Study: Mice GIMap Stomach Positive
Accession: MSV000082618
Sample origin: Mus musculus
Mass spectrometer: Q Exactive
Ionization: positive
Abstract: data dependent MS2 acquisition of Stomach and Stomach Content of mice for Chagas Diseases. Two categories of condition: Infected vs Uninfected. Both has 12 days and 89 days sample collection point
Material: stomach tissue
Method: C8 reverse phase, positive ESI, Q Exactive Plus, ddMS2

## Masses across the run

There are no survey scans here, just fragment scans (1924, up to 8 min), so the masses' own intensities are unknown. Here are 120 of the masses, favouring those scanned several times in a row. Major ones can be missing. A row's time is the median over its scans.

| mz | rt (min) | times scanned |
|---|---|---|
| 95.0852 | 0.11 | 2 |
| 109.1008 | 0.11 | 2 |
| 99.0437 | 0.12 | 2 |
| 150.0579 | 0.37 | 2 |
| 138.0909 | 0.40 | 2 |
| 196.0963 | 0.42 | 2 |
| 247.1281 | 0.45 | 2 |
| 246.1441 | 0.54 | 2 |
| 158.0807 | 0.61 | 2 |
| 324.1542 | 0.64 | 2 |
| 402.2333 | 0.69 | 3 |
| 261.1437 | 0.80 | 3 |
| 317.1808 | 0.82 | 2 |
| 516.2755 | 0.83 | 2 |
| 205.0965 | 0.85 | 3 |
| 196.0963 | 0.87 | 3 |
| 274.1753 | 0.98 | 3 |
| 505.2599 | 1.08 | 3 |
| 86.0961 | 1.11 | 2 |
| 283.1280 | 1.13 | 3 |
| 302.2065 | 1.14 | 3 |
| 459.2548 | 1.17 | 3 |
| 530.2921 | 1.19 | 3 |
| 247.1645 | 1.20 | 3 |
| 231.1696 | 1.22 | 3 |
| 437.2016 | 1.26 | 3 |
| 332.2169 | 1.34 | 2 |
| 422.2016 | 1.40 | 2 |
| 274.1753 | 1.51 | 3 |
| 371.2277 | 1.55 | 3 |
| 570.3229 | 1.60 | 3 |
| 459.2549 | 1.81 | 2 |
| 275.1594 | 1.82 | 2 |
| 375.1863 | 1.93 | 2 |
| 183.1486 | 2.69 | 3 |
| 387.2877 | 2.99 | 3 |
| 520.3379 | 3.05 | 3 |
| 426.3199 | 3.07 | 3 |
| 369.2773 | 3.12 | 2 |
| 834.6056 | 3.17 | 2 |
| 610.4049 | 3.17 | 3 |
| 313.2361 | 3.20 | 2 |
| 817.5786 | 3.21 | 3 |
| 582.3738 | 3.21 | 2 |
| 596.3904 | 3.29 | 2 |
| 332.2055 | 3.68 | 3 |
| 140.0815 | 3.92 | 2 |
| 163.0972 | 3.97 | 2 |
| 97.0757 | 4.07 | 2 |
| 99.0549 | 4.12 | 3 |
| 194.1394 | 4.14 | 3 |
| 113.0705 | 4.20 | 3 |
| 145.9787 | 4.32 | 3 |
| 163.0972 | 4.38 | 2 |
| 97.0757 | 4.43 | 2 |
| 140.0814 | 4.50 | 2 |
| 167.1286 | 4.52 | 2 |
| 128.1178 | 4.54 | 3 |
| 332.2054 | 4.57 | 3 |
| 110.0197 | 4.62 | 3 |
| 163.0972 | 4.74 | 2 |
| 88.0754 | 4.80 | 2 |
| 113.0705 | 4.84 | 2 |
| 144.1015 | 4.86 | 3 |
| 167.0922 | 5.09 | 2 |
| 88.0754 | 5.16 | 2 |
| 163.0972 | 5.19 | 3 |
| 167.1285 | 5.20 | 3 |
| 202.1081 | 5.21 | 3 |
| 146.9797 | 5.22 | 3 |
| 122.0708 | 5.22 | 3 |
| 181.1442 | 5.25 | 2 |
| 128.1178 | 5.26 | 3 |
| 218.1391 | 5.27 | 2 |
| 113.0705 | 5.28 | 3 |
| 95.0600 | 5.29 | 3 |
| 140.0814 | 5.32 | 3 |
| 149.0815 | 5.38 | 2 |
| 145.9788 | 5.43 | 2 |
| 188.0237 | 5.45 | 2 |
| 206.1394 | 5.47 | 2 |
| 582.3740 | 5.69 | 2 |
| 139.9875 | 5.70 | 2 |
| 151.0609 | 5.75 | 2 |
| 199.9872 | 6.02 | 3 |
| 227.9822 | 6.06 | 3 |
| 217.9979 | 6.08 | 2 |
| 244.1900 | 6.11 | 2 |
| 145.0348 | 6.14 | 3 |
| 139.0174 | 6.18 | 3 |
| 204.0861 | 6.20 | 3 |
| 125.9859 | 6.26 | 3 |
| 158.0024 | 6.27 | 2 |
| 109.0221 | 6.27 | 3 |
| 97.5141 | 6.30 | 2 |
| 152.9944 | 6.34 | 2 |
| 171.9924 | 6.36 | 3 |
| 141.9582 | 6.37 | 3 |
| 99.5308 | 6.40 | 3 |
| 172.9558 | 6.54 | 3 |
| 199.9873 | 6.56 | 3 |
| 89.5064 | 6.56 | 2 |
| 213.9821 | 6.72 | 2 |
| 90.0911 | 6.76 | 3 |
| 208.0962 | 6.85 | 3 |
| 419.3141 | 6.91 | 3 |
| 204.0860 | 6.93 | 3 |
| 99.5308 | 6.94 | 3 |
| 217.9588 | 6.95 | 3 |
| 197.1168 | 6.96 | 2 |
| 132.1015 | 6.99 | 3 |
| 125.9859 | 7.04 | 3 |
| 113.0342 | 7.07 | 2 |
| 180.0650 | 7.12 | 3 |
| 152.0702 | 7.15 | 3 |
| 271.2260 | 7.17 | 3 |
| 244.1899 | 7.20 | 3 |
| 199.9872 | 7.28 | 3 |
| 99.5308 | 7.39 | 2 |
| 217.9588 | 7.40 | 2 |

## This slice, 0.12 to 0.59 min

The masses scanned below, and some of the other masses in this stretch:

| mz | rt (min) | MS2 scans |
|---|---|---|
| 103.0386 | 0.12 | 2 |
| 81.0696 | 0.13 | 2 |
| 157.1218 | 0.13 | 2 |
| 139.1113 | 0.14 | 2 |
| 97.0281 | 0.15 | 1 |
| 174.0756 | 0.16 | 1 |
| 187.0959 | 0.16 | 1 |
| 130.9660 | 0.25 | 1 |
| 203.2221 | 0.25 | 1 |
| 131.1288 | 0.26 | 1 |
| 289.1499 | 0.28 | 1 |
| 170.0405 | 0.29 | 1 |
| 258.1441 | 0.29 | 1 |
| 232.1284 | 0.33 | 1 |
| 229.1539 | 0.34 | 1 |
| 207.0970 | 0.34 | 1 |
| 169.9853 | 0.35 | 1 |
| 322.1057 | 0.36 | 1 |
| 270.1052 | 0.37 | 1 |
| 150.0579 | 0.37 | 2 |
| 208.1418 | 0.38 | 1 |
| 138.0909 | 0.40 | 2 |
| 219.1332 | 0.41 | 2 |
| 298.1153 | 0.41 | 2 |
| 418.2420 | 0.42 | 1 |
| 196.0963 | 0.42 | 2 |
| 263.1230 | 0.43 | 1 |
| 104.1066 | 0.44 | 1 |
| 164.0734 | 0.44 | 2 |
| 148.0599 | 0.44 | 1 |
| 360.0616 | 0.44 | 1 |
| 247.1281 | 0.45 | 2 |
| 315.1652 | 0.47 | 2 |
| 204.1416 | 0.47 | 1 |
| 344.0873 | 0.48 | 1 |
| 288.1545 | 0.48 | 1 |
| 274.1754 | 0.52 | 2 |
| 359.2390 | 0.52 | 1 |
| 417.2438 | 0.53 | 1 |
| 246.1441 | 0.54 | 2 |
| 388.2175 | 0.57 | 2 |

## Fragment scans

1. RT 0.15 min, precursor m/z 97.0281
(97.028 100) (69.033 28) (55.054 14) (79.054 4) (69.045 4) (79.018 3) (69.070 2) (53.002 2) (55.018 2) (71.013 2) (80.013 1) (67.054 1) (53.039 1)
Composition C5H5O2+; not identified further. Possibly formed in the source.
Peaks: m/z 97.028 C5H5O2+ (precursor) | m/z 79.018 C5H3O+ | m/z 71.013 C3H3O2+ | m/z 69.033 C4H5O+ | m/z 55.018 C3H3O+ | m/z 53.002 C3HO+

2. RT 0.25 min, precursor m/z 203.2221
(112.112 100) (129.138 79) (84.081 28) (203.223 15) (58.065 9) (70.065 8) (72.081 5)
C10H26N4, seen as [M+H]+. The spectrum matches Spermine, C(N)CCNCCCCNCCCN (MSI level 2).
Peaks: m/z 203.223 C10H27N4+ (precursor) | m/z 129.138 C7H17N2+ | m/z 84.081 C5H10N+ | m/z 72.081 C4H10N+ | m/z 70.065 C4H8N+ | m/z 58.065 C3H8N+

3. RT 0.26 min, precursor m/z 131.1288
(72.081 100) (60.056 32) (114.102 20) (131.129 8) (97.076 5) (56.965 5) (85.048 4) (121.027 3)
C5H14N4, seen as [M+H]+; assigned to Agmatine, N=C(N)NCCCCN. Class: Organonitrogen compounds.
Structure candidates for C5H14N4 [M+H]+, most likely first: Agmatine, N=C(N)NCCCCN, p=95% | none of these, p=5%
Peaks: m/z 131.129 C5H15N4+ (precursor) | m/z 114.102 C5H12N3+ | m/z 72.081 C4H10N+

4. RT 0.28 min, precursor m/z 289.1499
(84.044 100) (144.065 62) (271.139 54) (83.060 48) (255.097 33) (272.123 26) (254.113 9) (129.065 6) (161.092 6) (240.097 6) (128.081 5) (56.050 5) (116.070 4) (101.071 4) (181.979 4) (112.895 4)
Likely formula C11H20N4O5 ([M+H]+, ion C11H21N4O5+). Class: Carboxylic acids and derivatives.
Structure candidates for C11H20N4O5 [M+H]+, most likely first: COC(=O)C(CCC(N)=O)NC(=O)C(N)CCC(N)=O (in silico), p=21% | none of these, p=79%
Peaks: m/z 272.123 C11H18N3O5+ | m/z 271.139 C11H19N4O4+ | m/z 254.113 C11H16N3O4+ | m/z 240.097 C10H14N3O4+ | m/z 161.092 C6H13N2O3+ | m/z 144.065 C6H10NO3+ | m/z 129.065 C5H9N2O2+ | m/z 128.081 C5H10N3O+ | m/z 116.070 C5H10NO2+ | m/z 101.071 C4H9N2O+ | m/z 84.044 C4H6NO+ | m/z 83.060 C4H7N2+ | m/z 56.050 C3H6N+

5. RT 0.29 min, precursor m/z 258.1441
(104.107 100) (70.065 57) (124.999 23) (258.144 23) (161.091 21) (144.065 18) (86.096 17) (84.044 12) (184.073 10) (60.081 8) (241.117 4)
Tentative composition C11H20N3O4+. This ion alone may not settle the call.
Peaks: m/z 258.144 C11H20N3O4+ (precursor) | m/z 161.091 C6H13N2O3+ | m/z 144.065 C6H10NO3+ | m/z 104.107 C5H14NO+ | m/z 86.096 C5H12N+ | m/z 84.044 C4H6NO+ | m/z 70.065 C4H8N+ | m/z 60.081 C3H10N+

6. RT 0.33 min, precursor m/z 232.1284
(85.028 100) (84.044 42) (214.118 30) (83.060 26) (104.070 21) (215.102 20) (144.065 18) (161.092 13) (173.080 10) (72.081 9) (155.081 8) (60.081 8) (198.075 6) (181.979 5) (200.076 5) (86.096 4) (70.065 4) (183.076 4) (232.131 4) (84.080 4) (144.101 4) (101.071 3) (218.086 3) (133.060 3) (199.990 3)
Likely formula C9H17N3O4 ([M+H]+, ion C9H18N3O4+). Class: Carboxylic acids and derivatives.
Structure candidates for C9H17N3O4 [M+H]+, most likely first: COC(=O)C(C)NC(=O)C(N)CCC(N)=O (in silico), p=19% | none of these, p=81%
Peaks: m/z 232.131 C9H18N3O4+ (precursor) | m/z 215.102 C9H15N2O4+ | m/z 214.118 C9H16N3O3+ | m/z 183.076 C8H11N2O3+ | m/z 173.080 C8H13O4+ | m/z 161.092 C6H13N2O3+ | m/z 155.081 C7H11N2O2+ | m/z 144.065 C6H10NO3+ | m/z 104.070 C4H10NO2+ | m/z 86.096 C5H12N+ | m/z 85.028 C4H5O2+ | m/z 84.044 C4H6NO+ | m/z 83.060 C4H7N2+ | m/z 72.081 C4H10N+ | m/z 70.065 C4H8N+ | m/z 60.081 C3H10N+

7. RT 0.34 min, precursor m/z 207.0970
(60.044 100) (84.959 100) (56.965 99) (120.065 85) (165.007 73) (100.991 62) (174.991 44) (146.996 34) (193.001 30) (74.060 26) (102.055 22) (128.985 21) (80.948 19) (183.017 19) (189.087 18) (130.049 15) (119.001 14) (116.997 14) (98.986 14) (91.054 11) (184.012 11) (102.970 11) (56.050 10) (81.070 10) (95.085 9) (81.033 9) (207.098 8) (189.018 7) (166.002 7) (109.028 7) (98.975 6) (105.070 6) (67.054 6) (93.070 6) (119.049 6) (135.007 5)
Tentative composition C7H15N2O5+. Some main peaks are unassigned, so the spectrum may be mixed.

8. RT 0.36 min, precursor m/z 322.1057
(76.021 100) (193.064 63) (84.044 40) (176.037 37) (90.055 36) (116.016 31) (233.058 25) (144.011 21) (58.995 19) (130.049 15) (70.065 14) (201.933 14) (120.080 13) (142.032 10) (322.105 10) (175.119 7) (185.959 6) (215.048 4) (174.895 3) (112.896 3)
Tentatively COC(=O)CNC(=O)C(CS)NC(=O)CCC(N)C(=O)O or a related isomer (C11H19N3O6S, [M+H]+).
Peaks: m/z 322.105 C11H20N3O6S+ (precursor) | m/z 233.058 C8H13N2O4S+ | m/z 193.064 C6H13N2O3S+ | m/z 176.037 C6H10NO3S+ | m/z 144.011 C5H6NO2S+ | m/z 142.032 C6H8NOS+ | m/z 130.049 C5H8NO3+ | m/z 120.080 C8H10N+ | m/z 116.016 C4H6NOS+ | m/z 90.055 C3H8NO2+ | m/z 84.044 C4H6NO+ | m/z 76.021 C2H6NS+ | m/z 70.065 C4H8N+ | m/z 58.995 C2H3S+

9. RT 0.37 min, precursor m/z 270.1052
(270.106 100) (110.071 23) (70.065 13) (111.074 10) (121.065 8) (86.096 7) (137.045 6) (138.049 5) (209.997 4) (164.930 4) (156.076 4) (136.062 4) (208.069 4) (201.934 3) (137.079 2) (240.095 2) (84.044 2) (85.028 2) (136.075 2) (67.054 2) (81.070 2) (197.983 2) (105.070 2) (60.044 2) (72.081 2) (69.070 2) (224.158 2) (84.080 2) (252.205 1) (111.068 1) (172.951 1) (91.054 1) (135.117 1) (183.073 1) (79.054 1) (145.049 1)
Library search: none. No confident formula. Fragments with one fitting formula: 156.076 C6H10N3O2+, 145.049 C6H9O4+, 137.045 C5H5N4O+, 110.071 C5H8N3+, 105.070 C8H9+, 91.054 C7H7+, 86.096 C5H12N+, 85.028 C4H5O2+, 84.080 C5H10N+, 84.044 C4H6NO+, 79.054 C6H7+, 72.081 C4H10N+, 70.065 C4H8N+, 69.070 C5H9+, 67.054 C5H7+, 60.044 C2H6NO+. Possible markers: 110.071 (histidine immonium), 86.096 (leucine or isoleucine immonium), 70.065 (proline immonium).

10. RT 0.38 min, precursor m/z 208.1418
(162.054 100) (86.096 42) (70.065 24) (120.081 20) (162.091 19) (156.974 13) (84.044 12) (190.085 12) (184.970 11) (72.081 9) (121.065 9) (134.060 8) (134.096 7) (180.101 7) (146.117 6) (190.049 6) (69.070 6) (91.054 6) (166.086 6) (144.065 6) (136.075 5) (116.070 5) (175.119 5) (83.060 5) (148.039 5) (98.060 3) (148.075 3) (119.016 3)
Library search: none. No confident formula. Fragments with one fitting formula: 146.117 C7H16NO2+, 86.096 C5H12N+, 84.044 C4H6NO+, 83.060 C4H7N2+, 72.081 C4H10N+, 70.065 C4H8N+, 69.070 C5H9+. Possible markers: 86.096 (leucine or isoleucine immonium), 70.065 (proline immonium).

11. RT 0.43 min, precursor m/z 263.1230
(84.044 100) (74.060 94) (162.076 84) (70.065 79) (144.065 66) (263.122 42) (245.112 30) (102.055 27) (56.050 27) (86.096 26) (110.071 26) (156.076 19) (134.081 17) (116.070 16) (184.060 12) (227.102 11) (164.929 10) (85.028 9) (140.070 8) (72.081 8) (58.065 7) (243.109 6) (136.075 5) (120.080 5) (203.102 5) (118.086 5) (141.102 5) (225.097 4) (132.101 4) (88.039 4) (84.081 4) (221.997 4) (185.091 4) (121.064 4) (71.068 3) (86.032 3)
Likely formula C10H18N2O6 ([M+H]+, ion C10H19N2O6+). Class: Carboxylic acids and derivatives.
Peaks: m/z 263.122 C10H19N2O6+ (precursor) | m/z 245.112 C10H17N2O5+ | m/z 227.102 C10H15N2O4+ | m/z 203.102 C8H15N2O4+ | m/z 185.091 C8H13N2O3+ | m/z 184.060 C8H10NO4+ | m/z 162.076 C6H12NO4+ | m/z 144.065 C6H10NO3+ | m/z 141.102 C7H13N2O+ | m/z 140.070 C7H10NO2+ | m/z 136.075 C8H10NO+ | m/z 134.081 C5H12NO3+ | m/z 132.101 C6H14NO2+ | m/z 120.080 C8H10N+ | m/z 118.086 C5H12NO2+ | m/z 116.070 C5H10NO2+ | m/z 102.055 C4H8NO2+ | m/z 88.039 C3H6NO2+ | m/z 86.096 C5H12N+ | m/z 85.028 C4H5O2+ | m/z 84.081 C5H10N+ | m/z 84.044 C4H6NO+ | m/z 74.060 C3H8NO+ | m/z 72.081 C4H10N+ | m/z 70.065 C4H8N+ | m/z 58.065 C3H8N+ | m/z 56.050 C3H6N+

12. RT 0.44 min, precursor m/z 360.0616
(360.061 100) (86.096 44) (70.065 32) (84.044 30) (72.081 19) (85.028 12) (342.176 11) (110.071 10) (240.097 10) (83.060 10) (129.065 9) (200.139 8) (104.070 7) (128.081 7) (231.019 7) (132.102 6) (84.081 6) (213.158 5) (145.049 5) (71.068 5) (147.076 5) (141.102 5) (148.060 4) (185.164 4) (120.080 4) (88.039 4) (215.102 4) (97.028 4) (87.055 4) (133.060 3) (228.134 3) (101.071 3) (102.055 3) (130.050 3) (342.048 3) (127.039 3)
Elutes with scan 8, and together they fit one molecule, C11H19N3O6S, as [M+H]+ there and [M+K]+ here. From this scan alone: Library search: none. No confident formula. Mass differences fit C5H7NO3 to 231.019. Fragments with one fitting formula: 148.060 C5H10NO4+, 147.076 C5H11N2O3+, 145.049 C6H9O4+, 141.102 C7H13N2O+, 132.102 C6H14NO2+, 130.050 C5H8NO3+, 129.065 C5H9N2O2+, 128.081 C5H10N3O+, 127.039 C6H7O3+, 120.080 C8H10N+, 110.071 C5H8N3+, 104.070 C4H10NO2+, 102.055 C4H8NO2+, 101.071 C4H9N2O+, 97.028 C5H5O2+, 88.039 C3H6NO2+, 87.055 C3H7N2O+, 86.096 C5H12N+, 85.028 C4H5O2+, 84.081 C5H10N+, 84.044 C4H6NO+, 83.060 C4H7N2+, 72.081 C4H10N+, 70.065 C4H8N+. Possible markers: 110.071 (histidine immonium), 86.096 (leucine or isoleucine immonium), 84.044 (glutamate or glutamine fragment).

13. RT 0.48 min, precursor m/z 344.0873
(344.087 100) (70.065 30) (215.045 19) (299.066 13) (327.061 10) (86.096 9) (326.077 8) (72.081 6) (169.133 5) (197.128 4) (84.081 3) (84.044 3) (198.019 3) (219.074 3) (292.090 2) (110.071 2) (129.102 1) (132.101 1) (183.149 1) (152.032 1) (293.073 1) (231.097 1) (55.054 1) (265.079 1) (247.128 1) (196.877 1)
Likely formula C11H19N3O6S ([M+Na]+, ion C11H19N3NaO6S+). Class: Carboxylic acids and derivatives.
Peaks: m/z 344.087 C11H19N3NaO6S+ (precursor) | m/z 327.061 C11H16N2NaO6S+ | m/z 326.077 C11H17N3NaO5S+ | m/z 299.066 C10H16N2NaO5S+ | m/z 219.074 C9H12N2NaO3+ | m/z 215.045 C6H12N2NaO3S+ | m/z 198.019 C6H9NNaO3S+ | m/z 197.128 C10H17N2O2+ | m/z 183.149 C10H19N2O+ | m/z 169.133 C9H17N2O+ | m/z 152.032 C5H7NNaO3+ | m/z 132.101 C6H14NO2+ | m/z 129.102 C6H13N2O+ | m/z 110.071 C5H8N3+ | m/z 86.096 C5H12N+ | m/z 84.081 C5H10N+ | m/z 84.044 C4H6NO+ | m/z 72.081 C4H10N+ | m/z 70.065 C4H8N+

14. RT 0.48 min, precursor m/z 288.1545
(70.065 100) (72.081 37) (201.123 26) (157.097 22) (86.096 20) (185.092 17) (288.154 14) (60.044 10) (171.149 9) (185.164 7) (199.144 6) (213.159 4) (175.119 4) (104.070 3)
Likely formula C12H21N3O5 ([M+H]+, ion C12H22N3O5+).
Peaks: m/z 288.154 C12H22N3O5+ (precursor) | m/z 213.159 C11H21N2O2+ | m/z 201.123 C9H17N2O3+ | m/z 199.144 C10H19N2O2+ | m/z 185.164 C10H21N2O+ | m/z 185.092 C8H13N2O3+ | m/z 171.149 C9H19N2O+ | m/z 157.097 C7H13N2O2+ | m/z 86.096 C5H12N+ | m/z 72.081 C4H10N+ | m/z 70.065 C4H8N+ | m/z 60.044 C2H6NO+

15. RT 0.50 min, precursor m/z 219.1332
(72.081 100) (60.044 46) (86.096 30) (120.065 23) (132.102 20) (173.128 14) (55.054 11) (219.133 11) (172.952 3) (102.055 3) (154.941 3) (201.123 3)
Likely formula C9H18N2O4 ([M+H]+, ion C9H19N2O4+). Class: Carboxylic acids and derivatives.
Peaks: m/z 219.133 C9H19N2O4+ (precursor) | m/z 173.128 C8H17N2O2+ | m/z 132.102 C6H14NO2+ | m/z 120.065 C4H10NO3+ | m/z 86.096 C5H12N+ | m/z 72.081 C4H10N+ | m/z 60.044 C2H6NO+ | m/z 55.054 C4H7+

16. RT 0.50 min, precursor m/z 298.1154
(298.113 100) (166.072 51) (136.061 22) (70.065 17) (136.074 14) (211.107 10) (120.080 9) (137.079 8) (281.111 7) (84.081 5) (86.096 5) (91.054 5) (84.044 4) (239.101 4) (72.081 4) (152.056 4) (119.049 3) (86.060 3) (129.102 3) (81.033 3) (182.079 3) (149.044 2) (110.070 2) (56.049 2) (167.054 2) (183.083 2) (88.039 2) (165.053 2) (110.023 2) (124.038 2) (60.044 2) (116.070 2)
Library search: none. No confident formula. Fragments with one fitting formula: 166.072 C6H8N5O+, 129.102 C6H13N2O+, 120.080 C8H10N+, 91.054 C7H7+, 86.096 C5H12N+, 86.060 C4H8NO+, 84.081 C5H10N+, 84.044 C4H6NO+, 81.033 C5H5O+, 72.081 C4H10N+, 70.065 C4H8N+. Possible markers: 120.080 (phenylalanine immonium), 70.065 (proline immonium).

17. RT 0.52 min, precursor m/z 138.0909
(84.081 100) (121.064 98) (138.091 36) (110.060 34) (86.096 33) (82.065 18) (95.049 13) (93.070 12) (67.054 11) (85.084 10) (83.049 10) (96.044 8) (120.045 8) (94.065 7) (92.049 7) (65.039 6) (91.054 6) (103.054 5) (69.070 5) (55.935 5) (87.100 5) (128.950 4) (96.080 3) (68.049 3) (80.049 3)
Composition C8H12NO+; not identified further.
Peaks: m/z 138.091 C8H12NO+ (precursor) | m/z 121.064 C8H9O+ | m/z 110.060 C6H8NO+ | m/z 103.054 C8H7+ | m/z 96.044 C5H6NO+ | m/z 95.049 C6H7O+ | m/z 94.065 C6H8N+ | m/z 93.070 C7H9+ | m/z 92.049 C6H6N+ | m/z 91.054 C7H7+ | m/z 84.081 C5H10N+ | m/z 83.049 C5H7O+ | m/z 82.065 C5H8N+ | m/z 69.070 C5H9+ | m/z 67.054 C5H7+ | m/z 65.039 C5H5+

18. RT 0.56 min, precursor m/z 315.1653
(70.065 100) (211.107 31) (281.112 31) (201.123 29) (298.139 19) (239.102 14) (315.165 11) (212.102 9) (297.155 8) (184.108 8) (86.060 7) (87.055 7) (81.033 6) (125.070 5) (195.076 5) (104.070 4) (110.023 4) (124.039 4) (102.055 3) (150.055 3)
Likely formula C13H22N4O5 ([M+H]+, ion C13H23N4O5+).
Peaks: m/z 315.165 C13H23N4O5+ (precursor) | m/z 298.139 C13H20N3O5+ | m/z 297.155 C13H21N4O4+ | m/z 239.102 C11H15N2O4+ | m/z 212.102 C9H14N3O3+ | m/z 211.107 C10H15N2O3+ | m/z 201.123 C9H17N2O3+ | m/z 195.076 C9H11N2O3+ | m/z 184.108 C8H14N3O2+ | m/z 125.070 C6H9N2O+ | m/z 110.023 C5H4NO2+ | m/z 104.070 C4H10NO2+ | m/z 87.055 C3H7N2O+ | m/z 86.060 C4H8NO+ | m/z 81.033 C5H5O+ | m/z 70.065 C4H8N+

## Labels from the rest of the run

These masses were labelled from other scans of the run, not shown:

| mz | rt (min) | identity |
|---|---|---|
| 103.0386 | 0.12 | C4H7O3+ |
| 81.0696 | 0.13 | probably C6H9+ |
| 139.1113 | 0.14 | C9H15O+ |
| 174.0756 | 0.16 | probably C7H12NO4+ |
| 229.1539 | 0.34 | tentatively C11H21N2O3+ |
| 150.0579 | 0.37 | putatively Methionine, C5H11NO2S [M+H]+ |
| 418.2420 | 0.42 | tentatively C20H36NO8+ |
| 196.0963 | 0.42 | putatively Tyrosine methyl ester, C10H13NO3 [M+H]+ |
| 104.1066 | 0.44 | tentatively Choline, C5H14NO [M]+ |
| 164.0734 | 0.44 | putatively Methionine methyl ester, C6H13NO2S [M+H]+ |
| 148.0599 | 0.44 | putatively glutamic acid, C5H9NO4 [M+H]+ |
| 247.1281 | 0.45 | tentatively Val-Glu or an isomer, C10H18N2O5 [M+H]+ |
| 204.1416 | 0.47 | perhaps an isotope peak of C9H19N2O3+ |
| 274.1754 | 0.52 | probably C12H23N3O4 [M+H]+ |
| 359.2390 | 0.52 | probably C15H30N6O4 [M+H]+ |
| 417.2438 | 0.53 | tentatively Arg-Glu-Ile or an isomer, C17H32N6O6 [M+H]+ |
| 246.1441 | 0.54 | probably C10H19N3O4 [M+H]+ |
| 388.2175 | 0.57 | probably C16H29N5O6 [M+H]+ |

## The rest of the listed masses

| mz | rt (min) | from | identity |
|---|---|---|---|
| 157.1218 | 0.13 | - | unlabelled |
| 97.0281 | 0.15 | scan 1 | C5H5O2+ |
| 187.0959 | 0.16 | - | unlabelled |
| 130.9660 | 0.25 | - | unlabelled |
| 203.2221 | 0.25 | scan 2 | putatively Spermine, C10H26N4 [M+H]+ |
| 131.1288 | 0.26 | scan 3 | Agmatine, C5H14N4 [M+H]+ |
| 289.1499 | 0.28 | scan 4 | probably C11H20N4O5 [M+H]+ |
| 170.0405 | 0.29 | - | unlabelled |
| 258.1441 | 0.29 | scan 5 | tentatively C11H20N3O4+ |
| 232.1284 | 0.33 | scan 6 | probably C9H17N3O4 [M+H]+ |
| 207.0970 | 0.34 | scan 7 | tentatively C7H15N2O5+ (the spectrum may be mixed) |
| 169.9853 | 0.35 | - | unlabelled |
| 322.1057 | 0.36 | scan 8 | tentatively COC(=O)CNC(=O)C(CS)NC(=O)CCC(N)C(=O)O or an isomer, C11H19N3O6S [M+H]+ |
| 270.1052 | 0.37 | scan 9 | unlabelled |
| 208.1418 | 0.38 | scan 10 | unlabelled |
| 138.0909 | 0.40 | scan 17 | C8H12NO+ |
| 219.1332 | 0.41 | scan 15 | probably C9H18N2O4 [M+H]+ |
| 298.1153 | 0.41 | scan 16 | unlabelled |
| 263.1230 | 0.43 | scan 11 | probably C10H18N2O6 [M+H]+ |
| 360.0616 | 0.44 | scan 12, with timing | probably [M+K]+ of the molecule that gives 322.1057 (tentatively COC(=O)CNC(=O)C(CS)NC(=O)CCC(N)C(=O)O or an isomer) |
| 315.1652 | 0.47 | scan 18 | probably C13H22N4O5 [M+H]+ |
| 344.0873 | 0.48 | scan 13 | probably C11H19N3O6S [M+Na]+ |
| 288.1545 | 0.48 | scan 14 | probably C12H21N3O5 [M+H]+ |

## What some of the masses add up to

- At 0.36 min, 2 masses probably come from one molecule, tentatively COC(=O)CNC(=O)C(CS)NC(=O)CCC(N)C(=O)O or an isomer (C11H19N3O6S): 322.1057 [M+H]+ and 360.0616 [M+K]+.